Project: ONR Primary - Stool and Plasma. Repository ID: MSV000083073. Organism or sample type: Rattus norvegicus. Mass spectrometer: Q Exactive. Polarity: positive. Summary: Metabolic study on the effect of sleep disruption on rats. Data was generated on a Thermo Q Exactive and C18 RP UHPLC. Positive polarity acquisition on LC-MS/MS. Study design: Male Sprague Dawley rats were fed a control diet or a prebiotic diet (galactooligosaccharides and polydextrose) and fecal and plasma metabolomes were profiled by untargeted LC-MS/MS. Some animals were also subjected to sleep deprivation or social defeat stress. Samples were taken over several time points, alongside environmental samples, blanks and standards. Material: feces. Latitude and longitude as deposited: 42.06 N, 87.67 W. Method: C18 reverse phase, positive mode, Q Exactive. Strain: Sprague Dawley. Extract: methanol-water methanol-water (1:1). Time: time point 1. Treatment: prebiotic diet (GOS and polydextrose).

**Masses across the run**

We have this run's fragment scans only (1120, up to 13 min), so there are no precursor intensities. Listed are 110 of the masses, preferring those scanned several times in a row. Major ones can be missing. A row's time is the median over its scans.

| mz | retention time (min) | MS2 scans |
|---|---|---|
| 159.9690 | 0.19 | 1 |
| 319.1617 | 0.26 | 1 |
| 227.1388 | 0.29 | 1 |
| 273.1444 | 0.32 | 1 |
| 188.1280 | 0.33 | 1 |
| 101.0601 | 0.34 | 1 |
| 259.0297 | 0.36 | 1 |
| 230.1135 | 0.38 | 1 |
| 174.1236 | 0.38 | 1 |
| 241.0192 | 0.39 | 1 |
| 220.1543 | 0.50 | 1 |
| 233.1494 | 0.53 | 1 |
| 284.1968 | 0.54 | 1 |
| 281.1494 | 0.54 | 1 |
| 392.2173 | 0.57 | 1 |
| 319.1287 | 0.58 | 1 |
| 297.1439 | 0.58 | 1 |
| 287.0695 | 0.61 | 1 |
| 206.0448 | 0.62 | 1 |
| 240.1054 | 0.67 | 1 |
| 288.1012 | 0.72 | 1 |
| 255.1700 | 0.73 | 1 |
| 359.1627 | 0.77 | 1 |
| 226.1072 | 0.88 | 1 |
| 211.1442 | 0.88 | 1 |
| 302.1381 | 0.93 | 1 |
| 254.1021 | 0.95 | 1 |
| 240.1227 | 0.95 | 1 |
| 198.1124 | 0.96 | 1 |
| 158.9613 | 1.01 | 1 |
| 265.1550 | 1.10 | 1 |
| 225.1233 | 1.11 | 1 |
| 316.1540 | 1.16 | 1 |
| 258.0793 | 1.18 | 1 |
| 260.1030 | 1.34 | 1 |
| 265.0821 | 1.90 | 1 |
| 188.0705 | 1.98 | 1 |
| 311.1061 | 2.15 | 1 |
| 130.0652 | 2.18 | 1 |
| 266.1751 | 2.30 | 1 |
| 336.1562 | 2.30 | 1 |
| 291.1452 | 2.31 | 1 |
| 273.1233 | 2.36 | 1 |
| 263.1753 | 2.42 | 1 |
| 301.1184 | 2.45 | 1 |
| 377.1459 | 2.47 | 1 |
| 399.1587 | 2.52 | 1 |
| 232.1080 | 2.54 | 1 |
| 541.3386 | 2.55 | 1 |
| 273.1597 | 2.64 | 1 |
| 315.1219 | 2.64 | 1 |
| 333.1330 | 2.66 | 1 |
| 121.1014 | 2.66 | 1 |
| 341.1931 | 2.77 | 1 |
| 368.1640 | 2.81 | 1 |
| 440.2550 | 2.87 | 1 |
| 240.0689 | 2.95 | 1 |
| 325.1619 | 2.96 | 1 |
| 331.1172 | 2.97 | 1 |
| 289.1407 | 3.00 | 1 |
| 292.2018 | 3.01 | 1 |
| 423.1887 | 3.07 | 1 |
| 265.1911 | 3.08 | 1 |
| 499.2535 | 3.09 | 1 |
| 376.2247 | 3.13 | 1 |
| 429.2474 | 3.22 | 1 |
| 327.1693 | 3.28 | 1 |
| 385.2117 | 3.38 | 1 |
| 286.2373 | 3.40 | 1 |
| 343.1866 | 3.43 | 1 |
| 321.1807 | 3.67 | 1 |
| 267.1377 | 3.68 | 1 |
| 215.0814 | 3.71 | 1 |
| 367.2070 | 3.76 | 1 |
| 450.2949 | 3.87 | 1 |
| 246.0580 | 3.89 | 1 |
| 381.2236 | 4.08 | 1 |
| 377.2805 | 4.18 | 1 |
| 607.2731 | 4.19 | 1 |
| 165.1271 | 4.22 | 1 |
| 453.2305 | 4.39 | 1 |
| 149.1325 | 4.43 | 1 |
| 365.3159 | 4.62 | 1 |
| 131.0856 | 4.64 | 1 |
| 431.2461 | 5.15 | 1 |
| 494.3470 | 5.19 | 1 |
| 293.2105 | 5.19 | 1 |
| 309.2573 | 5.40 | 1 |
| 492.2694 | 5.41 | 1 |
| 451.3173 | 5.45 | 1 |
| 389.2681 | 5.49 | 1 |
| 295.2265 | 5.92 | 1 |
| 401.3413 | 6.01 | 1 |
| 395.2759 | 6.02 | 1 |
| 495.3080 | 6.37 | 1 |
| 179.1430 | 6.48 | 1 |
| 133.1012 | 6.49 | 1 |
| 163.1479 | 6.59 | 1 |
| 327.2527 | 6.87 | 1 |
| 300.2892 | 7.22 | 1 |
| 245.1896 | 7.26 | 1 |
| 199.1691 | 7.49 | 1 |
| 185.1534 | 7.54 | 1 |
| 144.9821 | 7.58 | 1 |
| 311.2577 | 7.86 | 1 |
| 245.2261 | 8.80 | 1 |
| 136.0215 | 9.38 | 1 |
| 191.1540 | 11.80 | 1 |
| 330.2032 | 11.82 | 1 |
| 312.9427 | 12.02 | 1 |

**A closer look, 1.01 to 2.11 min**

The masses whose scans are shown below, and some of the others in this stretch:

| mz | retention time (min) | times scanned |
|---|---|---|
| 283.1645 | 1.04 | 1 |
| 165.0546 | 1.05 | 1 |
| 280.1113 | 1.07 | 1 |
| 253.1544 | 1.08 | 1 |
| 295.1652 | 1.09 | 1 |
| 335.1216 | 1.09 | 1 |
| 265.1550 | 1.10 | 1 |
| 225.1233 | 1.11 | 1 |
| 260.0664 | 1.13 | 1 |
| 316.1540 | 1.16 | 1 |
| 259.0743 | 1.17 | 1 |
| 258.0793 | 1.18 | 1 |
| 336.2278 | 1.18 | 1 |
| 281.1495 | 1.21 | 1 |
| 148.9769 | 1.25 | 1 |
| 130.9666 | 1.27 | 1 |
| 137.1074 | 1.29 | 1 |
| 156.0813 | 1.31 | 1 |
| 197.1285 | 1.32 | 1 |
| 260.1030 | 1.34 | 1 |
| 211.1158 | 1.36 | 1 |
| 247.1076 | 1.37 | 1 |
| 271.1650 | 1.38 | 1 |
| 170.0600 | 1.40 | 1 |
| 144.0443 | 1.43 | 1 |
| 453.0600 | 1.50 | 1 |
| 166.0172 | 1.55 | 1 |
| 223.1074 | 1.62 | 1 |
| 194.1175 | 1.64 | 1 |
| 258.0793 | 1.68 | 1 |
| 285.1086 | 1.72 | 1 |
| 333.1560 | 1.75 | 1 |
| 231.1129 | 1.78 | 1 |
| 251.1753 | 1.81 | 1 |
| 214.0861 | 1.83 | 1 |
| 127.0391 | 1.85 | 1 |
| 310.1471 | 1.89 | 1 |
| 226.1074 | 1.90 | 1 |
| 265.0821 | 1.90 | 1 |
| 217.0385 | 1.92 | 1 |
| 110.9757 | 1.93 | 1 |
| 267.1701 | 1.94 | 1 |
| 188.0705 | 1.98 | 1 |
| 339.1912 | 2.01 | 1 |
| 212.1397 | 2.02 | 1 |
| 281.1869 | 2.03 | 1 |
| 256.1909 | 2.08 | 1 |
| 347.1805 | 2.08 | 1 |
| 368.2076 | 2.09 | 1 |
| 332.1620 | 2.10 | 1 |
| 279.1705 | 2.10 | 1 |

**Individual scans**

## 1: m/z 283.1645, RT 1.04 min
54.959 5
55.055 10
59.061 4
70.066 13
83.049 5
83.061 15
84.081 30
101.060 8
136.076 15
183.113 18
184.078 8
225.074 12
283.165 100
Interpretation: Best ion formula, uncertain: C14H23N2O4+. This ion alone may not settle the call. Estimated probability 0.80.
Fragment ions:
  m/z 283.165 C14H23N2O4+ precursor
  m/z 183.113 C9H15N2O2+ (loss of C5H8O2)
  m/z 136.076 C8H10NO+ (loss of C6H13NO3)
  m/z 101.060 C5H9O2+ (loss of C9H14N2O2)
  m/z 84.081 C5H10N+ (loss of C9H13NO4)
  m/z 83.061 C4H7N2+
  m/z 83.049 C5H7O+
  m/z 70.066 C4H8N+
  m/z 59.061 C2H7N2+
  m/z 55.055 C4H7+

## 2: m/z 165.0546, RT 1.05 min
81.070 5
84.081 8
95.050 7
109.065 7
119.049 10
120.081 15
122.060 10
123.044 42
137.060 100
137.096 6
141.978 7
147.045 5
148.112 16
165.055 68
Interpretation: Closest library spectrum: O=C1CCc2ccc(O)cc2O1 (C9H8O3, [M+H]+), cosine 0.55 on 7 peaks; too weak to name it. Candidate ion formulas, none certain: C9H9O3+ 0.95. If C9H9O3+: fragments: 147.045 C9H7O2+, 137.060 C8H9O2+, 123.044 C7H7O2+, 119.049 C8H7O+, 109.065 C7H9O+, 95.050 C6H7O+, 81.070 C6H9+. Precursor loses CO to 137.060, C2H2O to 123.044.

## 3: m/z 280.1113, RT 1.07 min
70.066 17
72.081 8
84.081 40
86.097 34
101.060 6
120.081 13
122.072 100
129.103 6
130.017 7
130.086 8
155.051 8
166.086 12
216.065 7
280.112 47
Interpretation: C13H18N3O2S+ fits the precursor's mass; [M+H]+ of C13H17N3O2S. Structure not assigned.
Fragment ions:
  m/z 280.112 C13H18N3O2S+ precursor
  m/z 166.086 C9H12NO2+ (loss of C4H6N2S)
  m/z 130.086 C6H12NO2+ (loss of C7H6N2S)
  m/z 129.103 C6H13N2O+ (loss of C7H5NOS)
  m/z 122.072 C6H8N3+ (loss of C7H10O2S)
  m/z 120.081 C8H10N+ (loss of C5H8N2O2S)
  m/z 101.060 C5H9O2+ (loss of C8H9N3S)
  m/z 86.097 C5H12N+ (loss of C8H6N2O2S)
  m/z 84.081 C5H10N+ (loss of C8H8N2O2S)
  m/z 72.081 C4H10N+
  m/z 70.066 C4H8N+

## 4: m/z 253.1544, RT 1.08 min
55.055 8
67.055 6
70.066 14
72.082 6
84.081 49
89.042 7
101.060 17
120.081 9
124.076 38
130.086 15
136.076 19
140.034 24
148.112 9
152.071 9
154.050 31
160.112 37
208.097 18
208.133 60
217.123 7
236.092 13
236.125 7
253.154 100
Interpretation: Best ion formula, uncertain: C13H21N2O3+. Estimated probability 0.57.
Fragment ions:
  m/z 253.154 C13H21N2O3+ precursor
  m/z 208.133 C12H18NO2+ (loss of CH3NO)
  m/z 208.097 C11H14NO3+ (loss of C2H7N)
  m/z 160.112 C11H14N+ (loss of C2H7NO3)
  m/z 154.050 C7H8NO3+ (loss of C6H13N)
  m/z 152.071 C8H10NO2+ (loss of C5H11NO)
  m/z 148.112 C10H14N+ (loss of C3H7NO3)
  m/z 140.034 C6H6NO3+ (loss of C7H15N)
  m/z 136.076 C8H10NO+ (loss of C5H11NO2)
  m/z 130.086 C6H12NO2+ (loss of C7H9NO)
  m/z 124.076 C7H10NO+ (loss of C6H11NO2)
  m/z 120.081 C8H10N+ (loss of C5H11NO3)
  m/z 101.060 C5H9O2+ (loss of C8H12N2O)
  m/z 84.081 C5H10N+ (loss of C8H11NO3)
  m/z 72.082 C4H10N+ (loss of C9H11NO3)
  m/z 70.066 C4H8N+ (loss of C9H13NO3)
  m/z 67.055 C5H7+ (loss of C8H14N2O3)
  m/z 55.055 C4H7+ (loss of C9H14N2O3)

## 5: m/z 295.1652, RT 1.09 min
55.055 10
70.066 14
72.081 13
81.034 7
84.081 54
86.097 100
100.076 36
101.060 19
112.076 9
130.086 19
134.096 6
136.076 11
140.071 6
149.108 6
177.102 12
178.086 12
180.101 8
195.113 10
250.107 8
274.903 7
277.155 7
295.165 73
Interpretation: C15H23N2O4+; most likely C15H22N2O4 as [M+H]+. No structure assigned. Estimated probability 0.91. Class: Carboxylic acids and derivatives.
Ranked candidates for C15H22N2O4 [M+H]+:
  0.06 2-(6-aminohexanoylamino)-3-(4-hydroxyphenyl)propanoic acid, NCCCCCC(=O)NC(Cc1ccc(O)cc1)C(=O)O
  0.04 H-Leu-Tyr-OH, CC(C)CC(N)C(=O)NC(Cc1ccc(O)cc1)C(=O)O
  0.90 other
Fragment ions:
  m/z 295.165 C15H23N2O4+ precursor
  m/z 277.155 C15H21N2O3+ (loss of H2O)
  m/z 195.113 C10H15N2O2+ (loss of C5H8O2)
  m/z 178.086 C10H12NO2+ (loss of C5H11NO2)
  m/z 177.102 C10H13N2O+ (loss of C5H10O3)
  m/z 149.108 C9H13N2+ (loss of C6H10O4)
  m/z 140.071 C7H10NO2+ (loss of C8H13NO2)
  m/z 136.076 C8H10NO+ (loss of C7H13NO3)
  m/z 134.096 C9H12N+ (loss of C6H11NO4)
  m/z 130.086 C6H12NO2+ (loss of C9H11NO2)
  m/z 112.076 C6H10NO+ (loss of C9H13NO3)
  m/z 101.060 C5H9O2+ (loss of C10H14N2O2)
  m/z 100.076 C5H10NO+ (loss of C10H13NO3)
  m/z 86.097 C5H12N+
  m/z 84.081 C5H10N+
  m/z 81.034 C5H5O+
  m/z 72.081 C4H10N+
  m/z 70.066 C4H8N+
  m/z 55.055 C4H7+

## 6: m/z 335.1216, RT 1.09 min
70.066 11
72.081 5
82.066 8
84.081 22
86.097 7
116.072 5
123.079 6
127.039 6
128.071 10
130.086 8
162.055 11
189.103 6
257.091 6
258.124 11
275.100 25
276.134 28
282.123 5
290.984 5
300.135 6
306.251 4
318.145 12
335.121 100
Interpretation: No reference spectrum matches. No confident formula. Precursor loses C2H4O2 to 275.100. Fragments with one fitting formula: 130.086 C6H12NO2+, 128.071 C6H10NO2+, 127.039 C6H7O3+, 116.072 C5H10NO2+, 86.097 C5H12N+, 84.081 C5H10N+, 82.066 C5H8N+, 72.081 C4H10N+, 70.066 C4H8N+. Possible markers: 86.097 (leucine or isoleucine immonium), 84.081 (lysine or pipecolate immonium), 70.066 (proline immonium).

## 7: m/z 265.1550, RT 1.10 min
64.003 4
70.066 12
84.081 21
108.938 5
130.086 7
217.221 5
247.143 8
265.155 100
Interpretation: Best ion formula, uncertain: C14H21N2O3+. A better scan would help confirm this. Estimated probability 0.85.
Fragment ions:
  m/z 265.155 C14H21N2O3+ precursor
  m/z 130.086 C6H12NO2+ (loss of C8H9NO)
  m/z 84.081 C5H10N+ (loss of C9H11NO3)
  m/z 70.066 C4H8N+ (loss of C10H13NO3)

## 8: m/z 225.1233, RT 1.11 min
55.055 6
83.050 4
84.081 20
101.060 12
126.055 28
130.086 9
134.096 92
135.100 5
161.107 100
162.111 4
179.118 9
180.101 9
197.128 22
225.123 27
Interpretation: Composition C11H17N2O3+; not identified further. Estimated probability 0.98.
Fragment ions:
  m/z 225.123 C11H17N2O3+ precursor
  m/z 197.128 C10H17N2O2+ (loss of CO)
  m/z 180.101 C10H14NO2+ (loss of CH3NO)
  m/z 179.118 C10H15N2O+ (loss of CH2O2)
  m/z 161.107 C10H13N2+ (loss of CH2O2 + H2O)
  m/z 134.096 C9H12N+ (loss of C2H5NO3)
  m/z 130.086 C6H12NO2+ (loss of C5H5NO)
  m/z 126.055 C6H8NO2+ (loss of C5H9NO)
  m/z 101.060 C5H9O2+ (loss of C6H8N2O)
  m/z 84.081 C5H10N+ (loss of C6H7NO3)
  m/z 83.050 C5H7O+ (loss of C6H10N2O2)
  m/z 55.055 C4H7+ (loss of C7H10N2O3)

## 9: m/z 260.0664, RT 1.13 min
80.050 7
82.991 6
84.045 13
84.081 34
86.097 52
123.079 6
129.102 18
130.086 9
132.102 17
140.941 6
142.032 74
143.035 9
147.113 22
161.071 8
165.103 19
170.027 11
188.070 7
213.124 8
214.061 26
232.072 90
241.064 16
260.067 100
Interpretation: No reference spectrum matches. No confident formula. Precursor loses CO to 232.072, CH2O2 to 214.061. Fragments with one fitting formula: 84.045 C4H6NO+, 80.050 C5H6N+.

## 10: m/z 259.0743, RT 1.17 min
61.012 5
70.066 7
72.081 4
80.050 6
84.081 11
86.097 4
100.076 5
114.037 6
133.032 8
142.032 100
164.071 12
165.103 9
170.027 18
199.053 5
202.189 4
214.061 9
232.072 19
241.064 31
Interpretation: C10H15N2O4S+; most likely C10H14N2O4S as [M+H]+. No structure assigned. Estimated probability 0.70. Class: Carboxylic acids and derivatives.
Fragment ions:
  m/z 241.064 C10H13N2O3S+ (loss of H2O)
  m/z 199.053 C8H11N2O2S+ (loss of C2H4O2)
  m/z 170.027 C7H8NO2S+ (loss of C3H7NO2)
  m/z 165.103 C9H13N2O+ (loss of CH2O3S)
  m/z 164.071 C9H10NO2+ (loss of CH5NO2S)
  m/z 142.032 C6H8NOS+ (loss of C4H7NO3)
  m/z 133.032 C5H9O2S+ (loss of C5H6N2O2)
  m/z 114.037 C5H8NS+ (loss of C5H7NO4)
  m/z 100.076 C5H10NO+ (loss of C5H5NO3S)
  m/z 86.097 C5H12N+ (loss of C5H3NO4S)
  m/z 84.081 C5H10N+ (loss of C5H5NO4S)
  m/z 80.050 C5H6N+ (loss of C5H9NO4S)
  m/z 72.081 C4H10N+ (loss of C6H5NO4S)
  m/z 70.066 C4H8N+ (loss of C6H7NO4S)
  m/z 61.012 C2H5S+ (loss of C8H10N2O4)

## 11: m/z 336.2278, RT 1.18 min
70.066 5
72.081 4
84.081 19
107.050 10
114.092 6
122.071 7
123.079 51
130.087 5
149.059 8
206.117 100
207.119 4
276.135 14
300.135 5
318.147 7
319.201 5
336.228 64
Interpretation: Best ion formula, uncertain: C18H30N3O3+. Estimated probability 0.57.
Ranked candidates for C18H29N3O3 [M+H]+:
  0.17 CC(=O)NCCCCNCCCNC(=O)CCc1ccc(O)cc1 (in silico)
  0.83 other
Fragment ions:
  m/z 336.228 C18H30N3O3+ precursor
  m/z 319.201 C18H27N2O3+ (loss of NH3)
  m/z 206.117 C12H16NO2+ (loss of C6H14N2O)
  m/z 149.059 C9H9O2+ (loss of C9H21N3O)
  m/z 130.087 C6H12NO2+
  m/z 123.079 C6H9N3+•
  m/z 122.071 C6H8N3+
  m/z 114.092 C6H12NO+
  m/z 107.050 C7H7O+
  m/z 84.081 C5H10N+
  m/z 72.081 C4H10N+
  m/z 70.066 C4H8N+

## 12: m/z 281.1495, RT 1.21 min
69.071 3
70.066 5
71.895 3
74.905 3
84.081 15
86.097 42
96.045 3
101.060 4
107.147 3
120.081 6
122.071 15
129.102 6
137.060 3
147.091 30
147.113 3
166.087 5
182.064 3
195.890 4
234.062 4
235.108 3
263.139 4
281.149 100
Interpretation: Best ion formula, uncertain: C14H21N2O4+. Estimated probability 0.65.
Fragment ions:
  m/z 281.149 C14H21N2O4+ precursor
  m/z 263.139 C14H19N2O3+ (loss of H2O)
  m/z 235.108 C12H15N2O3+ (loss of C2H6O)
  m/z 166.087 C9H12NO2+ (loss of C5H9NO2)
  m/z 147.113 C6H15N2O2+ (loss of C8H6O2)
  m/z 147.091 C9H11N2+ (loss of C5H10O4)
  m/z 137.060 C8H9O2+ (loss of C6H12N2O2)
  m/z 129.102 C6H13N2O+ (loss of C8H8O3)
  m/z 120.081 C8H10N+ (loss of C6H11NO4)
  m/z 101.060 C5H9O2+ (loss of C9H12N2O2)
  m/z 96.045 C5H6NO+ (loss of C9H15NO3)
  m/z 86.097 C5H12N+ (loss of C9H9NO4)
  m/z 84.081 C5H10N+ (loss of C9H11NO4)
  m/z 70.066 C4H8N+
  m/z 69.071 C5H9+

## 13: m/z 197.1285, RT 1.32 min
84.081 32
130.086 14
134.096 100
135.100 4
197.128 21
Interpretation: Composition C10H17N2O2+; not identified further. Estimated probability 1.00. Class: Carboxylic acids and derivatives.
Fragment ions:
  m/z 197.128 C10H17N2O2+ precursor
  m/z 134.096 C9H12N+ (loss of CH5NO2)
  m/z 130.086 C6H12NO2+ (loss of C4H5N)
  m/z 84.081 C5H10N+ (loss of C5H7NO2)

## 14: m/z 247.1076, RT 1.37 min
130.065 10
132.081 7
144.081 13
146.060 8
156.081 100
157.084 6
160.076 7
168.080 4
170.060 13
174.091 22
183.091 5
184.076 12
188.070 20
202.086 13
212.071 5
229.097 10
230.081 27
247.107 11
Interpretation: C13H15N2O3+; most likely C13H14N2O3 as [M+H]+. No structure assigned. Estimated probability 0.95.
Ranked candidates for C13H14N2O3 [M+H]+:
  0.43 O=C(O)C1Cc2c([nH]c3ccccc23)C(CO)N1
  0.04 2-amino-5-(1H-indol-3-yl)-4-oxopentanoic acid, NC(CC(=O)Cc1c[nH]c2ccccc12)C(=O)O
  0.53 other
Fragment ions:
  m/z 247.107 C13H15N2O3+ precursor
  m/z 230.081 C13H12NO3+ (loss of NH3)
  m/z 229.097 C13H13N2O2+ (loss of H2O)
  m/z 212.071 C13H10NO2+ (loss of H2O + NH3)
  m/z 202.086 C12H12NO2+ (loss of CH3NO)
  m/z 188.070 C11H10NO2+ (loss of C2H5NO)
  m/z 184.076 C12H10NO+ (loss of CH5NO2)
  m/z 183.091 C12H11N2+ (loss of CH2O2 + H2O)
  m/z 174.091 C11H12NO+ (loss of C2H3NO2)
  m/z 170.060 C11H8NO+ (loss of C2H7NO2)
  m/z 160.076 C10H10NO+ (loss of C3H5NO2)
  m/z 156.081 C11H10N+ (loss of C2H5NO3)
  m/z 146.060 C9H8NO+ (loss of C4H7NO2)
  m/z 144.081 C10H10N+ (loss of C3H5NO3)
  m/z 132.081 C9H10N+ (loss of C4H5NO3)
  m/z 130.065 C9H8N+ (loss of C4H7NO3)

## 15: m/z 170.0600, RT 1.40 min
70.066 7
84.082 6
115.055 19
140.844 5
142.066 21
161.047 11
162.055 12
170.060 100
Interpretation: Composition C11H8NO+; not identified further. Estimated probability 1.00.
Fragment ions:
  m/z 170.060 C11H8NO+ precursor
  m/z 142.066 C10H8N+ (loss of CO)
  m/z 115.055 C9H7+ (loss of C2HNO)

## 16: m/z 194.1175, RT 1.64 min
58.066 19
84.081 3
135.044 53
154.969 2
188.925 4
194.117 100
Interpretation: Composition C11H16NO2+; not identified further. Estimated probability 1.00.
Ranked candidates for C11H16NO2 [M]+:
  0.31 (4-carboxyphenyl)methyl-trimethylazanium, C[N+](C)(C)Cc1ccc(C(=O)O)cc1
  0.05 (3-carboxyphenyl)methyl-trimethylazanium, C[N+](C)(C)Cc1cccc(C(=O)O)c1
  0.64 other
Fragment ions:
  m/z 194.117 C11H16NO2+ precursor
  m/z 135.044 C8H7O2+ (loss of C3H9N)
  m/z 84.081 C5H10N+ (loss of C6H6O2)
  m/z 58.066 C3H8N+ (loss of C8H8O2)

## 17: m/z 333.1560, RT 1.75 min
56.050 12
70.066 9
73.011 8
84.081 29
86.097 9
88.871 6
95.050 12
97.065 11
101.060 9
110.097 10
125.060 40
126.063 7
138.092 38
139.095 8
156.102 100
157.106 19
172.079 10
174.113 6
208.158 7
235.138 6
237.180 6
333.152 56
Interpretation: Best ion formula, uncertain: C15H26NO5S+. The selected precursor is its M+1 isotope peak. Estimated probability 0.65.

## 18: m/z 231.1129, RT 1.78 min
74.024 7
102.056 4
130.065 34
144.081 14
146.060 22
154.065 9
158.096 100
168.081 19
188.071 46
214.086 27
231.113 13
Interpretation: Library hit: Tetrahydroharman-3-carboxylic acid; C13H14N2O2; [M+H]+; CC1NC(C(=O)O)Cc2c1[nH]c1ccccc21.
Fragment ions:
  m/z 231.113 C13H15N2O2+ precursor
  m/z 214.086 C13H12NO2+ (loss of NH3)
  m/z 188.071 C11H10NO2+ (loss of C2H5N)
  m/z 168.081 C12H10N+ (loss of CH5NO2)
  m/z 158.096 C11H12N+ (loss of C2H3NO2)
  m/z 154.065 C11H8N+ (loss of C2H7NO2)
  m/z 146.060 C9H8NO+ (loss of C4H7NO)
  m/z 144.081 C10H10N+ (loss of C3H5NO2)
  m/z 130.065 C9H8N+ indolylmethyl (quinolinium)
  m/z 102.056 C4H8NO2+ (loss of C9H7N)
  m/z 74.024 C2H4NO2+ (loss of C11H11N)

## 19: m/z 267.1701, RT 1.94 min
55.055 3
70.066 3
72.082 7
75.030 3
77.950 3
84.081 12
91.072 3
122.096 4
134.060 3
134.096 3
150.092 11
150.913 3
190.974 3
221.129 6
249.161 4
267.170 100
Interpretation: Composition C14H23N2O3+; not identified further. Estimated probability 0.94.
Fragment ions:
  m/z 267.170 C14H23N2O3+ precursor
  m/z 221.129 C12H17N2O2+ (loss of C2H6O)
  m/z 150.092 C9H12NO+ (loss of C5H11NO2)
  m/z 134.096 C9H12N+ (loss of C5H11NO3)
  m/z 134.060 C8H8NO+ (loss of C6H15NO2)
  m/z 122.096 C8H12N+ (loss of C6H11NO3)
  m/z 84.081 C5H10N+ (loss of C9H13NO3)
  m/z 72.082 C4H10N+ (loss of C10H13NO3)
  m/z 70.066 C4H8N+ (loss of C10H15NO3)
  m/z 55.055 C4H7+

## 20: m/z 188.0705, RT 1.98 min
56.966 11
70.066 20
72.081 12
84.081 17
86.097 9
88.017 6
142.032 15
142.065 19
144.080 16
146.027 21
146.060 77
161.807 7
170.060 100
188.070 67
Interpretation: Composition C11H10NO2+; not identified further. Estimated probability 1.00.
Fragment ions:
  m/z 188.070 C11H10NO2+ precursor
  m/z 170.060 C11H8NO+ (loss of H2O)
  m/z 146.060 C9H8NO+ (loss of C2H2O)
  m/z 144.080 C10H10N+ (loss of CO2)
  m/z 142.065 C10H8N+ (loss of CH2O2)

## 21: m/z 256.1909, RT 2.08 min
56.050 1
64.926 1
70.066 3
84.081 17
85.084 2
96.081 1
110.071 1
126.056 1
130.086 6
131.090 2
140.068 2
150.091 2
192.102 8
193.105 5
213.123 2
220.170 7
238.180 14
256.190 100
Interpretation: Composition C14H26NO3+; not identified further. Estimated probability 0.99.
Fragment ions:
  m/z 256.190 C14H26NO3+ precursor
  m/z 238.180 C14H24NO2+ (loss of H2O)
  m/z 220.170 C14H22NO+ (loss of 2 H2O)
  m/z 130.086 C6H12NO2+ (loss of C8H14O)
  m/z 126.056 C6H8NO2+ (loss of C8H18O)
  m/z 96.081 C6H10N+ (loss of C8H16O3)
  m/z 84.081 C5H10N+ (loss of C9H16O3)
  m/z 70.066 C4H8N+ (loss of C10H18O3)
  m/z 56.050 C3H6N+

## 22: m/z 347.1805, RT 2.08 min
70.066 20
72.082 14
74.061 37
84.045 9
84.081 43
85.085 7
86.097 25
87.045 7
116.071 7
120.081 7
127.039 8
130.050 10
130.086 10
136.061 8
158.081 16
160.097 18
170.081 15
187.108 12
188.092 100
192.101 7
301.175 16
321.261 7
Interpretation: Best formula C15H26N2O7 as [M+H]+; not identified further.
Fragment ions:
  m/z 301.175 C14H25N2O5+ (loss of CH2O2)
  m/z 188.092 C8H14NO4+ (loss of C7H13NO3)
  m/z 187.108 C8H15N2O3+ (loss of C7H12O4)
  m/z 170.081 C8H12NO3+ (loss of C7H15NO4)
  m/z 160.097 C7H14NO3+ (loss of C8H13NO4)
  m/z 158.081 C7H12NO3+ (loss of C8H15NO4)
  m/z 136.061 C4H10NO4+
  m/z 130.086 C6H12NO2+
  m/z 130.050 C5H8NO3+
  m/z 127.039 C6H7O3+
  m/z 120.081 C8H10N+
  m/z 116.071 C5H10NO2+
  m/z 87.045 C4H7O2+
  m/z 86.097 C5H12N+
  m/z 84.081 C5H10N+
  m/z 84.045 C4H6NO+
  m/z 74.061 C3H8NO+
  m/z 72.082 C4H10N+
  m/z 70.066 C4H8N+

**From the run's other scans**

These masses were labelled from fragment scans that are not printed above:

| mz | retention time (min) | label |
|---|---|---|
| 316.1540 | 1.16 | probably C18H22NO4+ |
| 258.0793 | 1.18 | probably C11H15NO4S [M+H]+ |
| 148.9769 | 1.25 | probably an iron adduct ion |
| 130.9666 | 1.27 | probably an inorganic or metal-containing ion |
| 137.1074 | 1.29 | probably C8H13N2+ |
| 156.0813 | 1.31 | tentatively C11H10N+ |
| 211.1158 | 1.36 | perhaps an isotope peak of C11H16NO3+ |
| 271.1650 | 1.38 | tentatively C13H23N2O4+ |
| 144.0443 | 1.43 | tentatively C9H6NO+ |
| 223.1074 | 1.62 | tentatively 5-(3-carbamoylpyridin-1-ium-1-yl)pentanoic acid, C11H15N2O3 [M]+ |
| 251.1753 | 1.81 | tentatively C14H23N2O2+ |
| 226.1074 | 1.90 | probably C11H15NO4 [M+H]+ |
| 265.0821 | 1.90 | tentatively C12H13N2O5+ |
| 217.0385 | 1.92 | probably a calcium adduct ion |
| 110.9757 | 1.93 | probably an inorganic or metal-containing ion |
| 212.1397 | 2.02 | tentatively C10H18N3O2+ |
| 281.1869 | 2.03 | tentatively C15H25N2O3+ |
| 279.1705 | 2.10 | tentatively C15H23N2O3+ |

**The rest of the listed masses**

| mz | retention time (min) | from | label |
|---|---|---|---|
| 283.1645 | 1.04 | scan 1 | tentatively C14H23N2O4+ |
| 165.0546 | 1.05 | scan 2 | unknown |
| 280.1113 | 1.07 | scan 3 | probably C13H17N3O2S [M+H]+ |
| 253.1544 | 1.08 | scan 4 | tentatively C13H21N2O3+ |
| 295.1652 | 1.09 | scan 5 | probably C15H22N2O4 [M+H]+ |
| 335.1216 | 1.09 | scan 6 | unknown |
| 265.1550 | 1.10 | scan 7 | tentatively C14H21N2O3+ |
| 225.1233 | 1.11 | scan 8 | C11H17N2O3+ |
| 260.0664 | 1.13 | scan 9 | unknown |
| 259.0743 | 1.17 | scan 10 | probably C10H14N2O4S [M+H]+ |
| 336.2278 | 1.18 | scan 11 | tentatively C18H30N3O3+ |
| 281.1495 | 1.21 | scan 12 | tentatively C14H21N2O4+ |
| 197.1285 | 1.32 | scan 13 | C10H17N2O2+ |
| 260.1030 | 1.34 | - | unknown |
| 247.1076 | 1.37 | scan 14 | probably C13H14N2O3 [M+H]+ |
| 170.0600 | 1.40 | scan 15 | C11H8NO+ |
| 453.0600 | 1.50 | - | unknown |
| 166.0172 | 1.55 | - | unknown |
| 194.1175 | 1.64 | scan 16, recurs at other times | C11H16NO2+ (perhaps background, or a peak's tail) |
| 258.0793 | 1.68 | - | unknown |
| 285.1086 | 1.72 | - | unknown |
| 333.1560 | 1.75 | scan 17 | perhaps an isotope peak of C15H26NO5S+ |
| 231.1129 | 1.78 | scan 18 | putatively Tetrahydroharman-3-carboxylic acid, C13H14N2O2 [M+H]+ |
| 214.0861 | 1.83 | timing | probably [M+H-NH3]+ of the molecule that gives 231.1129 (putatively Tetrahydroharman-3-carboxylic acid) |
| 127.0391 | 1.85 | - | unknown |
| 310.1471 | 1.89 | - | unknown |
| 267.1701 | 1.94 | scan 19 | C14H23N2O3+ |
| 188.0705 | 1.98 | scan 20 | C11H10NO2+ |
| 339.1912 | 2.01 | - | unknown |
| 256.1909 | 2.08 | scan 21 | C14H26NO3+ |
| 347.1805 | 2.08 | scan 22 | probably C15H26N2O7 [M+H]+ |
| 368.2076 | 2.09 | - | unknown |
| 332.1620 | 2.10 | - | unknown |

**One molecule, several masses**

- At 1.78 min, 2 masses probably come from one molecule, putatively Tetrahydroharman-3-carboxylic acid (C13H14N2O2): 231.1129 [M+H]+ and 214.0861 [M+H-NH3]+.